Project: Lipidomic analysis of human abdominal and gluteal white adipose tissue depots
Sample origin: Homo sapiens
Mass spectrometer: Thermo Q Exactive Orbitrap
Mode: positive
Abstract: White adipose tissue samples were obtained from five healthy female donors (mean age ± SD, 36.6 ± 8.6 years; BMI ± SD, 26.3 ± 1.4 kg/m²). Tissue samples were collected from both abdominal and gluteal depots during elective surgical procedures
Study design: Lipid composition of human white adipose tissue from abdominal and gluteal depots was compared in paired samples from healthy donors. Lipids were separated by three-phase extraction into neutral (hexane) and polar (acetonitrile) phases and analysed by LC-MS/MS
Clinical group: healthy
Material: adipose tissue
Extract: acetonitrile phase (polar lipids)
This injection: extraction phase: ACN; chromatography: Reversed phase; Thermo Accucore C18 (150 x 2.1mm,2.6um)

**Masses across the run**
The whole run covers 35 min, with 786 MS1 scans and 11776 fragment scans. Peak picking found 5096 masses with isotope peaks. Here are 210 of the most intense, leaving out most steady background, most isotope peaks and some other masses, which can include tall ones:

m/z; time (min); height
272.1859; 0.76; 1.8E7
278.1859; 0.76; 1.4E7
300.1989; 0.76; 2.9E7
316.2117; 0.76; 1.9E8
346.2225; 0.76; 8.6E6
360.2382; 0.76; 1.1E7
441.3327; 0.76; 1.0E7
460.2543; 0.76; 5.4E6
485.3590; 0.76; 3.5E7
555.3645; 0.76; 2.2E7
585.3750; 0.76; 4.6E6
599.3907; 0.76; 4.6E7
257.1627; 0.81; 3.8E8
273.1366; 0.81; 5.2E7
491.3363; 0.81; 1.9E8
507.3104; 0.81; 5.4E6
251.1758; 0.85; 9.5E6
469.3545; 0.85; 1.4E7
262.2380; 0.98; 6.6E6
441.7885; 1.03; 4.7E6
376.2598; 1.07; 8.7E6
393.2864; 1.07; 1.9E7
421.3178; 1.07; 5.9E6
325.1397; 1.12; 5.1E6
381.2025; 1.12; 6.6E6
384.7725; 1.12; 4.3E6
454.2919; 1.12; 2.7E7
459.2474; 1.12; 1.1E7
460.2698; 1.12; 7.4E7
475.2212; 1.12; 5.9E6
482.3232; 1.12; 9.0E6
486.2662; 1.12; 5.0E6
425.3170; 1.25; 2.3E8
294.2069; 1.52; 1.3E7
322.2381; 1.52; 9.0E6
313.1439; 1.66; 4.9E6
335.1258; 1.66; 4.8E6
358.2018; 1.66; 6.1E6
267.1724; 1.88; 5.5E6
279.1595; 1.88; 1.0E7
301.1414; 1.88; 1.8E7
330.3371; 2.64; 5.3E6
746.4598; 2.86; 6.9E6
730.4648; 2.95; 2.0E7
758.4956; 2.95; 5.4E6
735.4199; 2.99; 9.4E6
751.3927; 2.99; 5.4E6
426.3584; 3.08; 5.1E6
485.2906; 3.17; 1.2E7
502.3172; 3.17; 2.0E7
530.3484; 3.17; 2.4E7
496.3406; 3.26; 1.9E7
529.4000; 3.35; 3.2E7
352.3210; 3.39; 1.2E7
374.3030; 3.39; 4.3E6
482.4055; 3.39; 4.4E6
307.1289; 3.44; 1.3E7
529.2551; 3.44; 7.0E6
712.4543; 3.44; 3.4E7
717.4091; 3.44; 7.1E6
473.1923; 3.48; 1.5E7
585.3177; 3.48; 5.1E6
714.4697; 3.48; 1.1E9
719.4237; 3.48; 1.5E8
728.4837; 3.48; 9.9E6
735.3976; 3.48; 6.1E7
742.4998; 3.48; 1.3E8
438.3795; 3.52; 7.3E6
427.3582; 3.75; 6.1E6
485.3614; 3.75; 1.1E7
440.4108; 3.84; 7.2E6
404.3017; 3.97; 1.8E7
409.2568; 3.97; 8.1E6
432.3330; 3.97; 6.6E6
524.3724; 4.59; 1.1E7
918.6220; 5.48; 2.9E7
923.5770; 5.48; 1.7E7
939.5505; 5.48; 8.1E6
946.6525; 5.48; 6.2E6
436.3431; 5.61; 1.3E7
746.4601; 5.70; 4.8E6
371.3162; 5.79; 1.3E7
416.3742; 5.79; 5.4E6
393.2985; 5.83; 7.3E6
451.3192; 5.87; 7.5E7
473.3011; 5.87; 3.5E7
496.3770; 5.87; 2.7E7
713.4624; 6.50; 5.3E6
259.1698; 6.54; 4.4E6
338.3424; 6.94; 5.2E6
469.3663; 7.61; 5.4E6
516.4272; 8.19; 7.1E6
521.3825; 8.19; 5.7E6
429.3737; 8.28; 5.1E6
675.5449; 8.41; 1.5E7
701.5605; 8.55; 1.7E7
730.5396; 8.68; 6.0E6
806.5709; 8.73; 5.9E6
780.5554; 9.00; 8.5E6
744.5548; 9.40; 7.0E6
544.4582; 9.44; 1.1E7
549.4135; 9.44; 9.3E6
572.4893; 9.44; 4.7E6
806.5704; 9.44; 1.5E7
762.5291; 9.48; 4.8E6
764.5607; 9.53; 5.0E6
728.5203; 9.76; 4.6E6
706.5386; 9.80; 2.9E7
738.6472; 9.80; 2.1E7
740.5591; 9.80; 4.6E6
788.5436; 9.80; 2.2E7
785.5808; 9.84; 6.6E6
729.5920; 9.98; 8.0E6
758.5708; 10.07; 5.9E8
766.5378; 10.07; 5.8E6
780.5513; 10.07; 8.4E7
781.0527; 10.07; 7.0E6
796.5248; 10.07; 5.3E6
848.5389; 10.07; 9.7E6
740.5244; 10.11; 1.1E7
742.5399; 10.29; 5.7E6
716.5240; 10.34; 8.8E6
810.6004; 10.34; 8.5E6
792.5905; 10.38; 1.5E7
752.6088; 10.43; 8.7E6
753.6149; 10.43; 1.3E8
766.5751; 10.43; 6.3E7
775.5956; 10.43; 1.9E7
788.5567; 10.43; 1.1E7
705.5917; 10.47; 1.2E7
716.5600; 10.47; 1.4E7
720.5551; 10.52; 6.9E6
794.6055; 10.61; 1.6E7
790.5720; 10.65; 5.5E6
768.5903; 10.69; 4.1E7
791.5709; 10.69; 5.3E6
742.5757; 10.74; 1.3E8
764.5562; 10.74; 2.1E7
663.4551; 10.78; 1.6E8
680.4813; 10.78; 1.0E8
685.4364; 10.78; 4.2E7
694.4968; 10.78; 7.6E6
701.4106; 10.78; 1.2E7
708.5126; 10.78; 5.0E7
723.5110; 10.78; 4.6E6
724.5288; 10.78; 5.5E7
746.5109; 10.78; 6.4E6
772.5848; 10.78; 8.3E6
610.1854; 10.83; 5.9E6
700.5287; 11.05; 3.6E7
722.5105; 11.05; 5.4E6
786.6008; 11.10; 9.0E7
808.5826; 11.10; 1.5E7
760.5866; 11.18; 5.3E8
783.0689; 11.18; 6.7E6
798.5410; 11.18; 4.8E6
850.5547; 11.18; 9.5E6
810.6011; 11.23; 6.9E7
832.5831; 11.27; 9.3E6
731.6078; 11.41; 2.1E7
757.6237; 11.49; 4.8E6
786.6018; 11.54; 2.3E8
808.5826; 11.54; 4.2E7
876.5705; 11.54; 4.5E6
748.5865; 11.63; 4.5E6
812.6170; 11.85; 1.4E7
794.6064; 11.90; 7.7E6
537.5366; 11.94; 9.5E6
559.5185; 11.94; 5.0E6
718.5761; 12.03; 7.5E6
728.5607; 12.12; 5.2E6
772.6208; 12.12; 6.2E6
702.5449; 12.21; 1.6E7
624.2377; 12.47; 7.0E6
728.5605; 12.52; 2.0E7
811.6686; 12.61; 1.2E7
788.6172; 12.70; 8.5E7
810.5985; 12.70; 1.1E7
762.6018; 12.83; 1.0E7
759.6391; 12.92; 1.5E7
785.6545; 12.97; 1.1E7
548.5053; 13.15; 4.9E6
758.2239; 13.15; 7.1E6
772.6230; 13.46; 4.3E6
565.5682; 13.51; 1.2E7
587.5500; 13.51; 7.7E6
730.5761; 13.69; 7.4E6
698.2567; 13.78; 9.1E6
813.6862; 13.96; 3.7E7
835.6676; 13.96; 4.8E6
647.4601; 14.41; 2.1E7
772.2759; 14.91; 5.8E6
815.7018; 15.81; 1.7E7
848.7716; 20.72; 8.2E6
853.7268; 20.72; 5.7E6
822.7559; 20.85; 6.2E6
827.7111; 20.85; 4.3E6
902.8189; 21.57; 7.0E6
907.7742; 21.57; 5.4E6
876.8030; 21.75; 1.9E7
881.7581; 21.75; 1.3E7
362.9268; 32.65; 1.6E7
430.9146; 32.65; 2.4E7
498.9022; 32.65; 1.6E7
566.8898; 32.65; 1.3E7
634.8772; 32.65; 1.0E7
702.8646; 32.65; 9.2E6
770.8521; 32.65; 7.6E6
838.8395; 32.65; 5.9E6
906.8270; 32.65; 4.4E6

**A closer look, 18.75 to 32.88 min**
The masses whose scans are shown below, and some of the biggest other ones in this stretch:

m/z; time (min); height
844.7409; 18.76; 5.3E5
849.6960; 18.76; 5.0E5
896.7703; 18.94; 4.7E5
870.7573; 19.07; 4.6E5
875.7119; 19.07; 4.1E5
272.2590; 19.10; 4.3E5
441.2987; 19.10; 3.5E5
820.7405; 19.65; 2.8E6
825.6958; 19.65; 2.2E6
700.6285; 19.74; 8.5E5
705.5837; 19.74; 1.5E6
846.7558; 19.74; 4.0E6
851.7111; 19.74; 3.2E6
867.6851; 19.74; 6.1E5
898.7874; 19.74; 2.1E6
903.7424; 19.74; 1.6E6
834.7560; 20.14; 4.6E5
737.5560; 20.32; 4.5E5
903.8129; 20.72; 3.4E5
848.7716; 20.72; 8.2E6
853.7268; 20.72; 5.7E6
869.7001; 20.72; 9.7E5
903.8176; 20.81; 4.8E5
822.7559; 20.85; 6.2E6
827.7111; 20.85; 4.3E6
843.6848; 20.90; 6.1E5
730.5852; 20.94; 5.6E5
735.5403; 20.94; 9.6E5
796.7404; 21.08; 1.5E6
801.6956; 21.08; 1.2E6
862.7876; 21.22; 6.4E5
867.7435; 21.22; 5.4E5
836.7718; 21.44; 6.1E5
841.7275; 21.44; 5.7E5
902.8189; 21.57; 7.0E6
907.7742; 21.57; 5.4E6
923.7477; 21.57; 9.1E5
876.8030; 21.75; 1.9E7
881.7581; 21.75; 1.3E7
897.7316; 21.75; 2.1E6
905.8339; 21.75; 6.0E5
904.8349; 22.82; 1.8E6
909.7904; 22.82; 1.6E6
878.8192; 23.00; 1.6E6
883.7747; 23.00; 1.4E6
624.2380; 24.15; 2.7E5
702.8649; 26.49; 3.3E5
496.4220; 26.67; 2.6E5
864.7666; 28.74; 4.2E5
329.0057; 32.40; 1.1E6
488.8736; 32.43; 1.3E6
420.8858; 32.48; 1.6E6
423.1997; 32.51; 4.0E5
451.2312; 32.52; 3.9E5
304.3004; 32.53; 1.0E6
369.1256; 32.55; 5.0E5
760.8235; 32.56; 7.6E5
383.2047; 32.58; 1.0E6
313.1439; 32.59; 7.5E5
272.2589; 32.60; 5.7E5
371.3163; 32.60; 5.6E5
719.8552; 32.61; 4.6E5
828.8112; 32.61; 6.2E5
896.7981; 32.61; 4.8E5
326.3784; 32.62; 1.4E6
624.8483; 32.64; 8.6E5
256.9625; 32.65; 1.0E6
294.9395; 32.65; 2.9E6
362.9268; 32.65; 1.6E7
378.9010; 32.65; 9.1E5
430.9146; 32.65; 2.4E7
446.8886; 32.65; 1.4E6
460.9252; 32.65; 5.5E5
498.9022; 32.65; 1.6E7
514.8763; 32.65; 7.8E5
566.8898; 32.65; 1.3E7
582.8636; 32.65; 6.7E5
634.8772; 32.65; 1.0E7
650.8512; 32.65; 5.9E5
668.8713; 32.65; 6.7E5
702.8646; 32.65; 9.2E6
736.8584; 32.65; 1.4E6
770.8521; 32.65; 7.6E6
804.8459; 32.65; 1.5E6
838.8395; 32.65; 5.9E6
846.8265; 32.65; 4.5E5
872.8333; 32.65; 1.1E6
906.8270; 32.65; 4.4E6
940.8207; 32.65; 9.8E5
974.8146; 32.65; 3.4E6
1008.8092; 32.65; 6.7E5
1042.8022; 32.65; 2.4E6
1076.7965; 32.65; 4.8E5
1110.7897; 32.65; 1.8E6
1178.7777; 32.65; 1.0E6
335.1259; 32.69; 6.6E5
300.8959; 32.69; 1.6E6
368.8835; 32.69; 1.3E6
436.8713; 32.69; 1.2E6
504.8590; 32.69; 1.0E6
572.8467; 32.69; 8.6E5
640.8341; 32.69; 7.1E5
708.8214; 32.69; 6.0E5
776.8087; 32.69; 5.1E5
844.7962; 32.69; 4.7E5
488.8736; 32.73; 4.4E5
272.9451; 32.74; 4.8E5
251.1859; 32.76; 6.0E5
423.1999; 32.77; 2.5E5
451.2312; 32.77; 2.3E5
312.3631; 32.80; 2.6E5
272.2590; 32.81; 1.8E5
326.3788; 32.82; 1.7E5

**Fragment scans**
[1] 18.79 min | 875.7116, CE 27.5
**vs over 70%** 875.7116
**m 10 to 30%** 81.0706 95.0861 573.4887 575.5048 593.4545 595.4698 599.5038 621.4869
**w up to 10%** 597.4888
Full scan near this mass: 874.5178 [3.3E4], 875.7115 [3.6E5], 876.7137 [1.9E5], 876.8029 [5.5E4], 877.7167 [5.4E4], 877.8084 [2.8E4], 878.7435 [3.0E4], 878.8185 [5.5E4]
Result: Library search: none. No confident formula. Low-mass fragments fit 95.0861 C7H11+, 81.0706 C6H9+.

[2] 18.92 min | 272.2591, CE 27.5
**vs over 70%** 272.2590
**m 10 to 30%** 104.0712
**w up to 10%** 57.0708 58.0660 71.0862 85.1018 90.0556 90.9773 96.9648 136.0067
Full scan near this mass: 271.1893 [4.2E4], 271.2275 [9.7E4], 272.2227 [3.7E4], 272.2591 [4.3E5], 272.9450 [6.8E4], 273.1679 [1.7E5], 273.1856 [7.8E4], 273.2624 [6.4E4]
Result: [M+H]+ of C16H33NO2; probably 2-(Dodecyldimethylammonio)acetate, CCCCCCCCCCCC[N+](C)(C)CC(=O)[O-] or a near isomer.
Peaks: 57.0708 = C4H9+; 58.0660 = C3H8N+; 71.0862 = C5H11+; 85.1018 = C6H13+; 90.0556 = C3H8NO2+; 104.0712 = C4H10NO2+; 272.2590 = C16H34NO2+ (precursor)

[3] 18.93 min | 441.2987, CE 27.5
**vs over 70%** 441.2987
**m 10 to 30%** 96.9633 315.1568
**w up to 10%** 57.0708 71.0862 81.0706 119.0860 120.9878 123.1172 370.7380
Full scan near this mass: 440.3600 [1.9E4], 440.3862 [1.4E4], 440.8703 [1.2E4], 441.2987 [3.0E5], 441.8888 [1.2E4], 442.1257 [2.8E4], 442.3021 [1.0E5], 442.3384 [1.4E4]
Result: Ion C26H42NaO4+, likely [M+Na]+ of C26H42O4; structure open. This ion alone may not settle the call.
Peaks: 57.0708 = C4H9+; 71.0862 = C5H11+; 81.0706 = C6H9+; 119.0860 = C9H11+; 123.1172 = C9H15+; 315.1568 = C17H24NaO4+; 441.2987 = C26H42NaO4+ (precursor)

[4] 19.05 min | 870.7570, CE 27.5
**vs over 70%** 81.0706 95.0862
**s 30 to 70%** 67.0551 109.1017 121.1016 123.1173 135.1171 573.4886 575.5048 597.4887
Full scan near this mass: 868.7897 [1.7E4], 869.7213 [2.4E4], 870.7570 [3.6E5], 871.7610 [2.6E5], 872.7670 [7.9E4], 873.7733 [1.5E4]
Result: triacylglycerol; TG 52:5; C55H96O6; [M+NH4]+.
Peaks: 67.0551 = C5H7+; 81.0706 = C6H9+; 95.0862 = C7H11+; 109.1017 = C8H13+; 121.1016 = C9H13+; 123.1173 = C9H15+; 135.1171 = C10H15+; 573.4886 = C37H65O4+; 575.5048 = C37H67O4+; 597.4887 = C39H65O4+

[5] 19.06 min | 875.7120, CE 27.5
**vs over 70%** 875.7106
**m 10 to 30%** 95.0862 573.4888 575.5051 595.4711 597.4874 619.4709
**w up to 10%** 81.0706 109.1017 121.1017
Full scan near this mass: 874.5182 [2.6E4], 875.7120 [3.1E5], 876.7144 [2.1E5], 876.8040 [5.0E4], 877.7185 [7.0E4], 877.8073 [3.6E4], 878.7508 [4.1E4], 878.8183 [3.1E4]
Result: Elutes with scan 4, and together they fit one molecule, C55H96O6, as [M+NH4]+ there and [M+Na]+ here. That would make the ion C55H96NaO6+.
Peaks: 81.0706 = C6H9+; 95.0862 = C7H11+; 109.1017 = C8H13+; 121.1017 = C9H13+; 575.5051 = C37H67O4+; 595.4711 = C37H64NaO4+; 597.4874 = C37H66NaO4+; 619.4709 = C39H64NaO4+; 875.7106 = C55H96NaO6+ (precursor)

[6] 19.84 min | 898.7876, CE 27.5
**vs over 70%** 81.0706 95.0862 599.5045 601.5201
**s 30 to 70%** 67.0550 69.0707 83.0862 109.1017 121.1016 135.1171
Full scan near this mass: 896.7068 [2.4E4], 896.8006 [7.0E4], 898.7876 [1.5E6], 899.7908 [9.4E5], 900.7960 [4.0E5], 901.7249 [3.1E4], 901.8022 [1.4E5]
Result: [M+NH4]+ of TG 54:5, C57H100O6 (rule-based lipid annotation). Sum composition; the individual chains are not resolved.
Peaks: 67.0550 = C5H7+; 69.0707 = C5H9+; 81.0706 = C6H9+; 83.0862 = C6H11+; 95.0862 = C7H11+; 109.1017 = C8H13+; 121.1016 = C9H13+; 135.1171 = C10H15+; 599.5045 = C39H67O4+; 601.5201 = C39H69O4+

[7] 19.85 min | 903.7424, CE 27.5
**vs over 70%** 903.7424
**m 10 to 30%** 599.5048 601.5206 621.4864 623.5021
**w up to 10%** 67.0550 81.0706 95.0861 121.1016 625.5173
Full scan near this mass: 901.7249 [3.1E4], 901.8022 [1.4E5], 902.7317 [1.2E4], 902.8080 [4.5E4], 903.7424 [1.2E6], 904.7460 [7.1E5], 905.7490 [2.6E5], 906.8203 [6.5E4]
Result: Comes out with scan 6, and together they fit one molecule, C57H100O6, as [M+NH4]+ there and [M+Na]+ here. That would make the ion C57H100NaO6+.
Peaks: 67.0550 = C5H7+; 81.0706 = C6H9+; 95.0861 = C7H11+; 121.1016 = C9H13+; 599.5048 = C39H67O4+; 601.5206 = C39H69O4+; 621.4864 = C39H66NaO4+; 623.5021 = C39H68NaO4+; 625.5173 = C39H70NaO4+; 903.7424 = C57H100NaO6+ (precursor)

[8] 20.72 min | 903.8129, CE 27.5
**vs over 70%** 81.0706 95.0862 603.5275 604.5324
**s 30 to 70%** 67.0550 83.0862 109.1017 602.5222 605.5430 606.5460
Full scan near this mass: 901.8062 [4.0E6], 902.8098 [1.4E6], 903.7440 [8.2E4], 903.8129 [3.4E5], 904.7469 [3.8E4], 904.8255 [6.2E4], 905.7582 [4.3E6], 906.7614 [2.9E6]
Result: Ion formula C56H107N2O6+; adduct and structure open. This ion alone may not settle the call.
Peaks: 67.0550 = C5H7+; 81.0706 = C6H9+; 83.0862 = C6H11+; 95.0862 = C7H11+; 109.1017 = C8H13+; 604.5324 = C38H70NO4+; 606.5460 = C38H72NO4+

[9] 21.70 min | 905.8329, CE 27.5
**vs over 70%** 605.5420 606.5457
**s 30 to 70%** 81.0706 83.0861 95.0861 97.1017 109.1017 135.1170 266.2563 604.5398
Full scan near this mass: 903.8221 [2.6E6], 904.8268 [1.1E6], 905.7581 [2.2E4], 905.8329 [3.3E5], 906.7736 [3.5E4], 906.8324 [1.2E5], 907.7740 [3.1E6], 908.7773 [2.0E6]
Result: Ion formula C56H109N2O6+; adduct and structure open. This ion alone may not settle the call.
Peaks: 81.0706 = C6H9+; 83.0861 = C6H11+; 95.0861 = C7H11+; 97.1017 = C7H13+; 109.1017 = C8H13+; 135.1170 = C10H15+; 606.5457 = C38H72NO4+

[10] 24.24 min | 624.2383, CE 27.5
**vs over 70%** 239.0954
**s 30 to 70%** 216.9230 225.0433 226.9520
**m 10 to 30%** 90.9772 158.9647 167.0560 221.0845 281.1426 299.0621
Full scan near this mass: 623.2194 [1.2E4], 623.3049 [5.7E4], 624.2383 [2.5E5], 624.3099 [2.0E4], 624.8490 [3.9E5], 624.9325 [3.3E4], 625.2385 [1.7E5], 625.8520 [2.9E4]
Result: Likely siloxane background ion.

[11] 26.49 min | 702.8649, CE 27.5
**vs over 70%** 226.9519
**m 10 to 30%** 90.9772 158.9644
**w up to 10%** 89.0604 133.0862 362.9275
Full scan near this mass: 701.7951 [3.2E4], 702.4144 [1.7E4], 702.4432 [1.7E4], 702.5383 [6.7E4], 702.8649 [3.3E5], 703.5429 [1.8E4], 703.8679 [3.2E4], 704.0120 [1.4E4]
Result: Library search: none. No confident formula. Low-mass fragments fit 133.0862 C6H13O3+, 89.0604 C4H9O2+.

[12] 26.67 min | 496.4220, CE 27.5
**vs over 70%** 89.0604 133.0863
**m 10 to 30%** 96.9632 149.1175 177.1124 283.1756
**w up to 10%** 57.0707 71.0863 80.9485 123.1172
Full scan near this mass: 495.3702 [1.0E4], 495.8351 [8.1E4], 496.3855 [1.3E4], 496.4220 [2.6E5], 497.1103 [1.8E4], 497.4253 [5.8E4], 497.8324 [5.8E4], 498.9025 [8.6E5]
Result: Ion C26H58NO7+, likely [M+NH4]+ of C26H54O7; structure open.
Peaks: 57.0707 = C4H9+; 71.0863 = C5H11+; 123.1172 = C9H15+; 149.1175 = C7H17O3+; 283.1756 = C12H27O7+

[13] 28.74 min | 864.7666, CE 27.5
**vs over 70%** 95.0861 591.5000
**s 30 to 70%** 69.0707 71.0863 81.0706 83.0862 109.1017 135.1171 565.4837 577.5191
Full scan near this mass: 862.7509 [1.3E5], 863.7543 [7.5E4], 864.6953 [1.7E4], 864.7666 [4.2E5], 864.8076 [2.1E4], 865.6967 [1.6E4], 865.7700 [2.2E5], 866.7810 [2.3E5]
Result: Ion C53H102NO7+, likely [M+NH4]+ of C53H98O7; structure open. Class: Glycerolipids.
Peaks: 69.0707 = C5H9+; 71.0863 = C5H11+; 81.0706 = C6H9+; 83.0862 = C6H11+; 95.0861 = C7H11+; 109.1017 = C8H13+; 135.1171 = C10H15+; 565.4837 = C35H65O5+; 577.5191 = C37H69O4+; 591.5000 = C37H67O5+

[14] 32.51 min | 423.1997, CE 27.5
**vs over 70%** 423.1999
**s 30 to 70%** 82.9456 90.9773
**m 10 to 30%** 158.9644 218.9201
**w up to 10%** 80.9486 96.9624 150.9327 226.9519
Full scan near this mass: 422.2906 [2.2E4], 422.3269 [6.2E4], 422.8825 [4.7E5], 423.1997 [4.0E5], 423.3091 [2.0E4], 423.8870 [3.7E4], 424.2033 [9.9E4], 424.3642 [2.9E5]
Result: Ion formula C20H32NaO8+; adduct and structure open. This ion alone may not settle the call. Much of the strong signal is not assigned to this ion. The spectrum may be mixed.

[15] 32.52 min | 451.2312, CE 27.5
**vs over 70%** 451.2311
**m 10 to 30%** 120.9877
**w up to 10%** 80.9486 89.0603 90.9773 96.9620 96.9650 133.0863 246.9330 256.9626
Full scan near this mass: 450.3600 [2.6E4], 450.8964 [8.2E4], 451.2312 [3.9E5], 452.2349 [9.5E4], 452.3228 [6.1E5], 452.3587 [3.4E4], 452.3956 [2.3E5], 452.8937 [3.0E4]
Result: Ion formula C22H36NaO8+; adduct and structure open. This ion alone may not settle the call.

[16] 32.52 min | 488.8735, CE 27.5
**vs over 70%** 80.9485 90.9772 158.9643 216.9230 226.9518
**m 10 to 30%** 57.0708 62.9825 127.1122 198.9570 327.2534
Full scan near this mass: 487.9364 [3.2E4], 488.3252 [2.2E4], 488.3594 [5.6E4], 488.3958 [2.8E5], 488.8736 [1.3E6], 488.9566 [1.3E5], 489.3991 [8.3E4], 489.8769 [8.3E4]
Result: Likely inorganic or metal-containing ion.

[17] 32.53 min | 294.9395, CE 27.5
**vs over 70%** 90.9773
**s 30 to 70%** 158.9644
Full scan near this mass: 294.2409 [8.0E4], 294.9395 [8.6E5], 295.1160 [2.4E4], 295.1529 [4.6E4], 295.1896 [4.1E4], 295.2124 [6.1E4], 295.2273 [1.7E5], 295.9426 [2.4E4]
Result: Likely salt cluster ion. A better scan would help confirm this.

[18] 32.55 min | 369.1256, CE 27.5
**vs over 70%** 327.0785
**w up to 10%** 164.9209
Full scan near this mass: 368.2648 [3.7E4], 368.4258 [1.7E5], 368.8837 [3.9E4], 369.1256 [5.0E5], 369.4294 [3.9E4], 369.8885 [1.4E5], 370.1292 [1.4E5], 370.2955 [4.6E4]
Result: Tentatively 2-Isopropylphenyl diphenyl phosphate, CC(C)c1ccccc1OP(=O)(Oc1ccccc1)Oc1ccccc1 (C21H21O4P, [M+H]+). Class: Organic phosphoric acids and derivatives.
Candidates for C21H21O4P [M+H]+, with the chance of each: 2-Isopropylphenyl diphenyl phosphate, CC(C)c1ccccc1OP(=O)(Oc1ccccc1)Oc1ccccc1, p=56%; diphenyl (4-propan-2-ylphenyl) phosphate, CC(C)c1ccc(OP(=O)(Oc2ccccc2)Oc2ccccc2)cc1, p=16%; not listed, p=28%
Peaks: 327.0785 = C18H16O4P+ (C3H6 lost)

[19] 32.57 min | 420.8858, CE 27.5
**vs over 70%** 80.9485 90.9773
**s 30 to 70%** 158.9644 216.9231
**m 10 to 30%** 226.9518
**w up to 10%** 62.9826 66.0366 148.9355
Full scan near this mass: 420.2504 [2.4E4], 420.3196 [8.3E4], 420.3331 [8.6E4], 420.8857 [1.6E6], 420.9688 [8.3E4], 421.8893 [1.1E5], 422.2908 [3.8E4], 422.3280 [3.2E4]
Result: Likely inorganic or metal-containing ion.

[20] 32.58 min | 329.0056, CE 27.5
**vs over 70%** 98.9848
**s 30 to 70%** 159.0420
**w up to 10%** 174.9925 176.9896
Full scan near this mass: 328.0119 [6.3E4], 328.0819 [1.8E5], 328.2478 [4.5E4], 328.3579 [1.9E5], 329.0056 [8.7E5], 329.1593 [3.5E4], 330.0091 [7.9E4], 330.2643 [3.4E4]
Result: Best ion formula, uncertain: C9H19Cl3O4P+. The selected precursor is its M+2 isotope peak.

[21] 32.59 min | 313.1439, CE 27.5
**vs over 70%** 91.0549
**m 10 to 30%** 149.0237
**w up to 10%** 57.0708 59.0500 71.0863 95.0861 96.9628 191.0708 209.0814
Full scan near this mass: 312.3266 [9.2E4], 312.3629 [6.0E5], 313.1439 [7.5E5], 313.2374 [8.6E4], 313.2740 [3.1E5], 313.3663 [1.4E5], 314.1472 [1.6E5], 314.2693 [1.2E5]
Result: [M+H]+ of C19H20O4; probably Benzyl butyl phthalate, CCCCOC(=O)c1ccccc1C(=O)OCc1ccccc1 or a near isomer. Class: Benzene and substituted derivatives.
Peaks: 57.0708 = C4H9+; 59.0500 = C3H7O+; 71.0863 = C5H11+; 91.0549 = C7H7+; 95.0861 = C7H11+; 149.0237 = C8H5O3+; 191.0708 = C11H11O3+; 209.0814 = C11H13O4+

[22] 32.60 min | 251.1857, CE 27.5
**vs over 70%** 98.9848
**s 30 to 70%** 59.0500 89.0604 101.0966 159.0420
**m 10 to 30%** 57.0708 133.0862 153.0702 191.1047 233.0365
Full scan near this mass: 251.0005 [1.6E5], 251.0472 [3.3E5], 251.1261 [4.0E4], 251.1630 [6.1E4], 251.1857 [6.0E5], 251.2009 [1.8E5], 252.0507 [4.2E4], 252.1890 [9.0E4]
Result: Ion C12H27O5+, likely [M+H]+ of C12H26O5; structure open. The spectrum may be mixed.
Candidates for C12H26O5 [M+H]+, with the chance of each: Tetrapropylene glycol, CC(O)COC(C)COC(C)COC(C)CO, p=31%; 1-[2-[2-(2-hydroxypropoxy)propoxy]propoxy]propan-2-ol, CC(O)COCC(C)OCC(C)OCC(C)O, p=6%; 3-[3-[3-(3-hydroxypropoxy)propoxy]propoxy]propan-1-ol, OCCCOCCCOCCCOCCCO, p=5%; CC(O)COC(C)COCC(C)OCC(C)O, p=3%; not listed, p=55%
Peaks: 57.0708 = C4H9+; 59.0500 = C3H7O+; 89.0604 = C4H9O2+; 101.0966 = C6H13O+; 133.0862 = C6H13O3+

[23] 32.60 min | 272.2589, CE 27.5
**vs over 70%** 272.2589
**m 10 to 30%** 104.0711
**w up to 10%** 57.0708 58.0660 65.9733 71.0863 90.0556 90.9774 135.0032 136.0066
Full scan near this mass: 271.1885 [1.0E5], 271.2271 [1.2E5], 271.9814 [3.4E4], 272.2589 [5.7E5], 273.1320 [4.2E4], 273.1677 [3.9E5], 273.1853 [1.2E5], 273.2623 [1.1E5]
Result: Tentatively 2-(Dodecyldimethylammonio)acetate, CCCCCCCCCCCC[N+](C)(C)CC(=O)[O-] or a related isomer (C16H33NO2, [M+H]+). Class: Carboxylic acids and derivatives.
Peaks: 57.0708 = C4H9+; 58.0660 = C3H8N+; 71.0863 = C5H11+; 90.0556 = C3H8NO2+; 104.0711 = C4H10NO2+; 272.2589 = C16H34NO2+ (precursor)

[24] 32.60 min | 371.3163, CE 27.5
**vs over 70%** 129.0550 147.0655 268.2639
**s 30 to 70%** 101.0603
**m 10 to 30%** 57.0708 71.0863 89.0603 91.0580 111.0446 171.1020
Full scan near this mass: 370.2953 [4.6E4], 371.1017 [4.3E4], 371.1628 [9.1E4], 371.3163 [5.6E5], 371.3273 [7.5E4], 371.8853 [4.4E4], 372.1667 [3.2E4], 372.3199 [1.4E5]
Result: Tentatively Di(2-ethylhexyl) adipate, CCCCC(CC)COC(=O)CCCCC(=O)OCC(CC)CCCC (C22H42O4, [M+H]+). Class: Fatty Acyls.
Candidates for C22H42O4 [M+H]+, with the chance of each: Di(2-ethylhexyl) adipate, CCCCC(CC)COC(=O)CCCCC(=O)OCC(CC)CCCC, p=67%; Dioctyl adipate, CCCCCCCCOC(=O)CCCCC(=O)OCCCCCCCC, p=8%; not listed, p=25%
Peaks: 57.0708 = C4H9+; 71.0863 = C5H11+; 101.0603 = C5H9O2+; 111.0446 = C6H7O2+; 129.0550 = C6H9O3+; 147.0655 = C6H11O4+; 171.1020 = C9H15O3+

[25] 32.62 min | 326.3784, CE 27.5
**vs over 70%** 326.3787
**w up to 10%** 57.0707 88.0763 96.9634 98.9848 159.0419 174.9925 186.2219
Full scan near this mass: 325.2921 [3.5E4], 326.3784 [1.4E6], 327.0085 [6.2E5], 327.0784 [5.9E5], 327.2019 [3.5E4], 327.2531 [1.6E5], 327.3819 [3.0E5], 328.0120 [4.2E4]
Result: Best ion formula, uncertain: C22H48N+.

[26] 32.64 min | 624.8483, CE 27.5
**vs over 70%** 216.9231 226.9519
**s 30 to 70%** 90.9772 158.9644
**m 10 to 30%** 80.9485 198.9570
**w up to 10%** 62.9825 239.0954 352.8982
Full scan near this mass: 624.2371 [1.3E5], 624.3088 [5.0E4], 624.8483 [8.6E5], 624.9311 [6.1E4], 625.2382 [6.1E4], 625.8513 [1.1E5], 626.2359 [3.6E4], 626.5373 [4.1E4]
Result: Likely inorganic or metal-containing ion.

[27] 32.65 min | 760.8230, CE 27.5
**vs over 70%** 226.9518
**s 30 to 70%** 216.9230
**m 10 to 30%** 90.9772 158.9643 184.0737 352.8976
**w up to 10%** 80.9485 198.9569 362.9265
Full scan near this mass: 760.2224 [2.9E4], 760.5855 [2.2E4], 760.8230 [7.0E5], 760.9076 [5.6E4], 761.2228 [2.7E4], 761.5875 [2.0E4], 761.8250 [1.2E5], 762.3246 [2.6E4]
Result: Probably not a sample metabolite as such: salt cluster ion, C10H10O20ClNa12+.

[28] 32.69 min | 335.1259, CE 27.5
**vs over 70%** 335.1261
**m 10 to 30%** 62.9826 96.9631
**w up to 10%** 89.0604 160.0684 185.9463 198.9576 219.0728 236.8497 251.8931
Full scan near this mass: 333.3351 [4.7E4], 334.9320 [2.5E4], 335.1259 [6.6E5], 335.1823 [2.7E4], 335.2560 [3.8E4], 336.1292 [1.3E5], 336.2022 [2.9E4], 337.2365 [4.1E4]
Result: Ion formula C19H20NaO4+; adduct and structure open. This ion alone may not settle the call.

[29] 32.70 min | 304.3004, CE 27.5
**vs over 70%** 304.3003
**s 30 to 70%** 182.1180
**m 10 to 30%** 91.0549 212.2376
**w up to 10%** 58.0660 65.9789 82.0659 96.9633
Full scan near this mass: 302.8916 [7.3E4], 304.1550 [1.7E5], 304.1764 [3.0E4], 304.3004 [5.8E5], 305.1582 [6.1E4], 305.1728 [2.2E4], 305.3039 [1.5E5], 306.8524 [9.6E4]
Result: Benzododecinium, CCCCCCCCCCCC[N+](C)(C)Cc1ccccc1 or a close isomer (C21H38N, [M]+).
Peaks: 58.0660 = C3H8N+; 82.0659 = C5H8N+; 91.0549 = C7H7+; 212.2376 = C14H30N+ (C7H8 lost); 304.3003 = C21H38N+ (precursor)

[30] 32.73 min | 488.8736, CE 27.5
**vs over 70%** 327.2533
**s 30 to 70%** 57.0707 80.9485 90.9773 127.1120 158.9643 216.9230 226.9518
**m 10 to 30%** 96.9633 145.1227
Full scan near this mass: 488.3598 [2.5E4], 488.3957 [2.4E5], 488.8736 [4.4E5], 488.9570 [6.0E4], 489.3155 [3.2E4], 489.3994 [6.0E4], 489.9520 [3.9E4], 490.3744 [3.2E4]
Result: Probably not a sample metabolite as such: salt cluster ion, C6O6ClF9Na5+.

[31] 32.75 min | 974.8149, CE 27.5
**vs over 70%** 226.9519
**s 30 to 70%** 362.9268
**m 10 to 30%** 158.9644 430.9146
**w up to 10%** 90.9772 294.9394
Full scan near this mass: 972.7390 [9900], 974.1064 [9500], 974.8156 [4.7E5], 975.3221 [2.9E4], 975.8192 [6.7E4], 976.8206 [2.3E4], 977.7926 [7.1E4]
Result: Likely salt cluster ion.

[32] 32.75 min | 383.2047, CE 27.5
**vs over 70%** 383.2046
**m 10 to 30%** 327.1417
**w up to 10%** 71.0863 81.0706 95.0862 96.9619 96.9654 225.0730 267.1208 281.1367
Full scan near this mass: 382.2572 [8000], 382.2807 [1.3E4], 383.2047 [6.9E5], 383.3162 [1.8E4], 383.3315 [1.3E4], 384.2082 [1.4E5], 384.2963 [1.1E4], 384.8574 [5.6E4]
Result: Likely Tributyl citrate, CCCCOC(=O)CC(O)(CC(=O)OCCCC)C(=O)OCCCC (C18H32O7, [M+Na]+). Class: Carboxylic acids and derivatives.
Candidates for C18H32O7 [M+Na]+, with the chance of each: Tributyl citrate, CCCCOC(=O)CC(O)(CC(=O)OCCCC)C(=O)OCCCC, p=87%; tris(2-methylpropyl) 2-hydroxypropane-1,2,3-tricarboxylate, CC(C)COC(=O)CC(O)(CC(=O)OCC(C)C)C(=O)OCC(C)C, p=6%; not listed, p=7%
Peaks: 71.0863 = C5H11+; 81.0706 = C6H9+; 95.0862 = C7H11+; 267.1208 = C12H20NaO5+; 281.1367 = C13H22NaO5+; 327.1417 = C14H24NaO7+ (C4H8 lost); 383.2046 = C18H32NaO7+ (precursor)

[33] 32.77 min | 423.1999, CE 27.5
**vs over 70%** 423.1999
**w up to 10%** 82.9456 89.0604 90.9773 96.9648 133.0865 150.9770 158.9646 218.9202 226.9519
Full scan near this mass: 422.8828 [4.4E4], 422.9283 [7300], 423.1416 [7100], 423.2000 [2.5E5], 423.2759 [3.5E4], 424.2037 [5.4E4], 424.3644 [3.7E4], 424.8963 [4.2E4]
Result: Ion formula C20H32NaO8+; adduct and structure open. This ion alone may not settle the call.

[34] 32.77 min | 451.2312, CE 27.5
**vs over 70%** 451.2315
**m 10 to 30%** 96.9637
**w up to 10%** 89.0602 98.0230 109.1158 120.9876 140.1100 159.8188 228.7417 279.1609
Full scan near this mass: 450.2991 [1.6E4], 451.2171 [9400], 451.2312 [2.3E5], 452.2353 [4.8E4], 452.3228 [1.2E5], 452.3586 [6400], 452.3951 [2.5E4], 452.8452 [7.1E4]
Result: Best ion formula, uncertain: C22H36NaO8+. This ion alone may not settle the call.

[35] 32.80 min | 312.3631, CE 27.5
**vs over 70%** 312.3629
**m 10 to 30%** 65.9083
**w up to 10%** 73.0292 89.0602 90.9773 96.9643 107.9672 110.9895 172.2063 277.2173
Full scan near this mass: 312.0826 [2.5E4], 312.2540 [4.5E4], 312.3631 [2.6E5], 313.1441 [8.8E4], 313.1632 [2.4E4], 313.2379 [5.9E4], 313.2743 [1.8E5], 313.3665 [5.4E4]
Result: Best ion formula, uncertain: C21H46N+. A better scan would help confirm this.

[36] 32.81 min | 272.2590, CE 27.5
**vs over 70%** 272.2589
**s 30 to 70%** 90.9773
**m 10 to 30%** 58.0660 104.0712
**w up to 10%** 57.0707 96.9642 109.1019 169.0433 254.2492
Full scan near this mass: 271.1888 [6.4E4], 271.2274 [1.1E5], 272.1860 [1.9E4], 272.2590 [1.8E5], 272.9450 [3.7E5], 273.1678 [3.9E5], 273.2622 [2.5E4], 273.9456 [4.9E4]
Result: Ion C16H34NO2+, likely [M+H]+ of C16H33NO2; structure open.

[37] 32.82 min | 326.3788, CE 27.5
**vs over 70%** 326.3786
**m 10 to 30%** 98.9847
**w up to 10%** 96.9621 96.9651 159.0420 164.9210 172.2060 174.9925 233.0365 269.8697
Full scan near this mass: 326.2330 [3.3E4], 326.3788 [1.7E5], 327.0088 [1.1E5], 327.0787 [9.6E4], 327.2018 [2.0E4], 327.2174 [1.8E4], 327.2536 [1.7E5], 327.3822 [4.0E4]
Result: Best ion formula, uncertain: C22H48N+. A better scan would help confirm this.

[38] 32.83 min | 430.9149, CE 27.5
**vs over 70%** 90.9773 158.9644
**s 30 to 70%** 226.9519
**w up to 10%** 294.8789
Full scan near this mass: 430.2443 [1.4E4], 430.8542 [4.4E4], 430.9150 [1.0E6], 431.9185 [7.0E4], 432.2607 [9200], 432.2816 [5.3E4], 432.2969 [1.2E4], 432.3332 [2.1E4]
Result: Likely salt cluster ion.

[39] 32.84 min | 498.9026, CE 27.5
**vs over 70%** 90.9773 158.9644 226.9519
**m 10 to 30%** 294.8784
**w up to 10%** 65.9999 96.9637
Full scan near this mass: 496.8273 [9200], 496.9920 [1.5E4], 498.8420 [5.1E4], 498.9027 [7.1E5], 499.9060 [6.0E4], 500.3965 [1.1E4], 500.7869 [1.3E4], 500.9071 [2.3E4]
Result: Likely salt cluster ion.

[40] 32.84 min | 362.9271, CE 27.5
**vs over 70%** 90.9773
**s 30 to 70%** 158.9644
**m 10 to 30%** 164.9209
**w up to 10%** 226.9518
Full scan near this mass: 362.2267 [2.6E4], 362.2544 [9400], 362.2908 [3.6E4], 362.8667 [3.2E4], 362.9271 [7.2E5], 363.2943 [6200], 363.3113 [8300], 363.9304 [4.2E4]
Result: Likely salt cluster ion.

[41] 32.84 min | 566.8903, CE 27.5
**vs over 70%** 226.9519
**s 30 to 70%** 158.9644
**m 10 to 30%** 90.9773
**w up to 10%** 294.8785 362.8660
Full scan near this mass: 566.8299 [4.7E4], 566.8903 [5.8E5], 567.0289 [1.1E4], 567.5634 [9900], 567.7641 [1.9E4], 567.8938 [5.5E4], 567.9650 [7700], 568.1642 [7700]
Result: Likely salt cluster ion.

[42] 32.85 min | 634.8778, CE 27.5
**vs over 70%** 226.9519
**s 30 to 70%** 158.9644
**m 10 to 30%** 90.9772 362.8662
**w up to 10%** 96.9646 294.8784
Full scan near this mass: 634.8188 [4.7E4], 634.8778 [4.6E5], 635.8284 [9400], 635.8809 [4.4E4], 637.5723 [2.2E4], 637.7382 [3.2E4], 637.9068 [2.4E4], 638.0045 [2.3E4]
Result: Likely salt cluster ion.

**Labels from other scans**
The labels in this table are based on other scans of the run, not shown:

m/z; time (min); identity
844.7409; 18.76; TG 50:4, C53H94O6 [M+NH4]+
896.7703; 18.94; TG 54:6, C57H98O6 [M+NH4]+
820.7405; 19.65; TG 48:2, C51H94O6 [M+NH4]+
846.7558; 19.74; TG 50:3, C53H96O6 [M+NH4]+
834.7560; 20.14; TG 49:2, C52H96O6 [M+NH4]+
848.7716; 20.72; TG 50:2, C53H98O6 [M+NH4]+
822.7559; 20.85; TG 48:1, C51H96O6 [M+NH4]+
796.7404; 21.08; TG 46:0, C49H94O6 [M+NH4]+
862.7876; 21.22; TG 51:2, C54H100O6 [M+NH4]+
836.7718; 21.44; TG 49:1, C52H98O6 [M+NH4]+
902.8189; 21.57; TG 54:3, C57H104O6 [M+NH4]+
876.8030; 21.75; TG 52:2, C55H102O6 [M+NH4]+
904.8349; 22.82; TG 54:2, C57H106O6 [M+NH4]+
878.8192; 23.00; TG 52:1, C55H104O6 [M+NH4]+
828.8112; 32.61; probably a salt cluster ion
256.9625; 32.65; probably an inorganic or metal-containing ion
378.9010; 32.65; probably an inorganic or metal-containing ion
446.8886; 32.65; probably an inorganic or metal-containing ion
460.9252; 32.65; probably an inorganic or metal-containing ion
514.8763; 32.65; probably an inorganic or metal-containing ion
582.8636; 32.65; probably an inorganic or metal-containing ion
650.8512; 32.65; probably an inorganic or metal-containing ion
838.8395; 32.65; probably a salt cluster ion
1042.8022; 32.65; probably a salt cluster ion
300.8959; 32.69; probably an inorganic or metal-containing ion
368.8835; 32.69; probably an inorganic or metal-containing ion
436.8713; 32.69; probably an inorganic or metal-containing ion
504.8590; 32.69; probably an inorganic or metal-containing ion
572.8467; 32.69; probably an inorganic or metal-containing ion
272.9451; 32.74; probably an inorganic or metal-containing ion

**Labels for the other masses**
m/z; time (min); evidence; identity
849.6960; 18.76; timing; probably [M+Na]+ of the molecule that gives 844.7409 (TG 50:4)
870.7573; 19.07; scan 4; TG 52:5, C55H96O6 [M+NH4]+
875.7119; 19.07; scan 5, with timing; probably [M+Na]+ of the molecule that gives 870.7573 (TG 52:5)
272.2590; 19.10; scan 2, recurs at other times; likely 2-(Dodecyldimethylammonio)acetate or an isomer, C16H33NO2 [M+H]+, usually a lab contaminant (perhaps background, or a peak's tail)
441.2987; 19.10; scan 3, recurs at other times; probably C26H42O4 [M+Na]+ (perhaps background, or a peak's tail)
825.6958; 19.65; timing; probably [M+Na]+ of the molecule that gives 820.7405 (TG 48:2)
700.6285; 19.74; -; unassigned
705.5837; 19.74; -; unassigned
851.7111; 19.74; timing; probably [M+Na]+ of the molecule that gives 846.7558 (TG 50:3)
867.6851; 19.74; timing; probably [M+K]+ of the molecule that gives 846.7558 (TG 50:3)
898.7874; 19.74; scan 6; TG 54:5, C57H100O6 [M+NH4]+
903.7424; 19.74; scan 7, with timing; probably [M+Na]+ of the molecule that gives 898.7874 (TG 54:5)
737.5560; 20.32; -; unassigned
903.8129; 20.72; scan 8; probably C56H107N2O6+
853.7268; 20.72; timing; probably [M+Na]+ of the molecule that gives 848.7716 (TG 50:2)
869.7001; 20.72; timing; probably [M+K]+ of the molecule that gives 848.7716 (TG 50:2)
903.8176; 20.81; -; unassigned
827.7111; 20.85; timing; probably [M+Na]+ of the molecule that gives 822.7559 (TG 48:1)
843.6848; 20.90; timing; probably [M+K]+ of the molecule that gives 822.7559 (TG 48:1)
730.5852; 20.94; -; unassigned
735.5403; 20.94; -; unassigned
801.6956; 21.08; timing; probably [M+Na]+ of the molecule that gives 796.7404 (TG 46:0)
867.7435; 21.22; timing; probably [M+Na]+ of the molecule that gives 862.7876 (TG 51:2)
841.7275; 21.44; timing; probably [M+Na]+ of the molecule that gives 836.7718 (TG 49:1)
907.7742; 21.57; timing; probably [M+Na]+ of the molecule that gives 902.8189 (TG 54:3)
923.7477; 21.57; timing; probably [M+K]+ of the molecule that gives 902.8189 (TG 54:3)
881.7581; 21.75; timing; probably [M+Na]+ of the molecule that gives 876.8030 (TG 52:2)
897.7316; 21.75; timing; probably [M+K]+ of the molecule that gives 876.8030 (TG 52:2)
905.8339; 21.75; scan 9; probably C56H109N2O6+
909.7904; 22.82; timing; probably [M+Na]+ of the molecule that gives 904.8349 (TG 54:2)
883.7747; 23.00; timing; probably [M+Na]+ of the molecule that gives 878.8192 (TG 52:1)
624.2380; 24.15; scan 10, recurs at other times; probably a siloxane background ion (perhaps background, or a peak's tail)
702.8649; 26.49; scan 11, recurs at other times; unassigned (perhaps background, or a peak's tail)
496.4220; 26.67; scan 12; probably C26H54O7 [M+NH4]+
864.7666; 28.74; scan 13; probably C53H98O7 [M+NH4]+
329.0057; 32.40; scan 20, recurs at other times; perhaps an isotope peak of C9H19Cl3O4P+ (perhaps background, or a peak's tail)
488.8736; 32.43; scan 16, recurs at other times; probably an inorganic or metal-containing ion (perhaps background, or a peak's tail)
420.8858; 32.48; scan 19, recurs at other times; probably an inorganic or metal-containing ion (perhaps background, or a peak's tail)
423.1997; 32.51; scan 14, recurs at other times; probably C20H32NaO8+ (the spectrum may be mixed) (perhaps background, or a peak's tail)
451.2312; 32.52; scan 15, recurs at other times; probably C22H36NaO8+ (perhaps background, or a peak's tail)
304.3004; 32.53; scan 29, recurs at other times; Benzododecinium or an isomer, C21H38N [M]+, usually a lab contaminant (perhaps background, or a peak's tail)
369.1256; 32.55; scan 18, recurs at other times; tentatively 2-Isopropylphenyl diphenyl phosphate, C21H21O4P [M+H]+, usually a lab contaminant (perhaps background, or a peak's tail)
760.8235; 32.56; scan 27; probably a salt cluster ion
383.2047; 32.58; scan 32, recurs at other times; likely Tributyl citrate, C18H32O7 [M+Na]+, usually a lab contaminant (perhaps background, or a peak's tail)
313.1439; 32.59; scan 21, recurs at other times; likely Benzyl butyl phthalate or an isomer, C19H20O4 [M+H]+, usually a lab contaminant (perhaps background, or a peak's tail)
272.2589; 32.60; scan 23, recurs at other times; tentatively 2-(Dodecyldimethylammonio)acetate or an isomer, C16H33NO2 [M+H]+, usually a lab contaminant (perhaps background, or a peak's tail)
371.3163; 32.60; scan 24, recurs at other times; tentatively Di(2-ethylhexyl) adipate, C22H42O4 [M+H]+, usually a lab contaminant (perhaps background, or a peak's tail)
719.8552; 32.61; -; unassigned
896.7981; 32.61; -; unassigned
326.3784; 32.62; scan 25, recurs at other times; tentatively C22H48N+ (perhaps background, or a peak's tail)
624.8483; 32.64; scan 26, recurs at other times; probably an inorganic or metal-containing ion (perhaps background, or a peak's tail)
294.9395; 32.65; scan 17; probably a salt cluster ion
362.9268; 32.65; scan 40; probably a salt cluster ion
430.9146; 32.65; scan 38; probably a salt cluster ion
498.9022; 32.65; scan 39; probably a salt cluster ion
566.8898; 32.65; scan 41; probably a salt cluster ion
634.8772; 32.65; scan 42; probably a salt cluster ion
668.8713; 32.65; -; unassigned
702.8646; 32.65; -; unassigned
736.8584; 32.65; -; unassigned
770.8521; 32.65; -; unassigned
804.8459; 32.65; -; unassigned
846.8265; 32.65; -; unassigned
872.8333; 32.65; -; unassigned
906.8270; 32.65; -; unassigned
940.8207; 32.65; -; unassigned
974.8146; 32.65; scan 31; probably a salt cluster ion
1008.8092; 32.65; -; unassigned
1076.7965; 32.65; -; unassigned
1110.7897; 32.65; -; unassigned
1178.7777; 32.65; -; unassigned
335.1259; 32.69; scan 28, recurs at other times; probably C19H20NaO4+ (perhaps background, or a peak's tail)
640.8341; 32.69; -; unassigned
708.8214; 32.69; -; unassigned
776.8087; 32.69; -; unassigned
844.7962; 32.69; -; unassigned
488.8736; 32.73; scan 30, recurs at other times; probably a salt cluster ion (perhaps background, or a peak's tail)
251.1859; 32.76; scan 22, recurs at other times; probably C12H26O5 [M+H]+ (the spectrum may be mixed) (perhaps background, or a peak's tail)
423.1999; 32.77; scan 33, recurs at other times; probably C20H32NaO8+ (perhaps background, or a peak's tail)
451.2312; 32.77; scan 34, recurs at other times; tentatively C22H36NaO8+ (perhaps background, or a peak's tail)
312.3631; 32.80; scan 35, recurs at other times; tentatively C21H46N+ (perhaps background, or a peak's tail)
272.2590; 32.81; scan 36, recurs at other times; probably C16H33NO2 [M+H]+ (perhaps background, or a peak's tail)
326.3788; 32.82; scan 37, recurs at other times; tentatively C22H48N+ (perhaps background, or a peak's tail)

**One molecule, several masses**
- At 18.76 min, 2 masses probably come from one molecule, TG 50:4 (C53H94O6): 844.7409 [M+NH4]+ and 849.6960 [M+Na]+.
- At 19.07 min, 2 masses probably come from one molecule, TG 52:5 (C55H96O6): 870.7573 [M+NH4]+ and 875.7119 [M+Na]+.
- At 19.65 min, 2 masses probably come from one molecule, TG 48:2 (C51H94O6): 820.7405 [M+NH4]+ and 825.6958 [M+Na]+.
- At 19.74 min, 2 masses probably come from one molecule, TG 54:5 (C57H100O6): 898.7874 [M+NH4]+ and 903.7424 [M+Na]+.
- At 19.74 min, 3 masses probably come from one molecule, TG 50:3 (C53H96O6): 846.7558 [M+NH4]+, 851.7111 [M+Na]+ and 867.6851 [M+K]+.
- At 20.72 min, 3 masses probably come from one molecule, TG 50:2 (C53H98O6): 848.7716 [M+NH4]+, 853.7268 [M+Na]+ and 869.7001 [M+K]+.
- At 20.85 min, 3 masses probably come from one molecule, TG 48:1 (C51H96O6): 822.7559 [M+NH4]+, 827.7111 [M+Na]+ and 843.6848 [M+K]+.
- At 21.08 min, 2 masses probably come from one molecule, TG 46:0 (C49H94O6): 796.7404 [M+NH4]+ and 801.6956 [M+Na]+.
- At 21.22 min, 2 masses probably come from one molecule, TG 51:2 (C54H100O6): 862.7876 [M+NH4]+ and 867.7435 [M+Na]+.
- At 21.44 min, 2 masses probably come from one molecule, TG 49:1 (C52H98O6): 836.7718 [M+NH4]+ and 841.7275 [M+Na]+.
- At 21.57 min, 3 masses probably come from one molecule, TG 54:3 (C57H104O6): 902.8189 [M+NH4]+, 907.7742 [M+Na]+ and 923.7477 [M+K]+.
- At 21.75 min, 3 masses probably come from one molecule, TG 52:2 (C55H102O6): 876.8030 [M+NH4]+, 881.7581 [M+Na]+ and 897.7316 [M+K]+.
- At 22.82 min, 2 masses probably come from one molecule, TG 54:2 (C57H106O6): 904.8349 [M+NH4]+ and 909.7904 [M+Na]+.
- At 23.00 min, 2 masses probably come from one molecule, TG 52:1 (C55H104O6): 878.8192 [M+NH4]+ and 883.7747 [M+Na]+.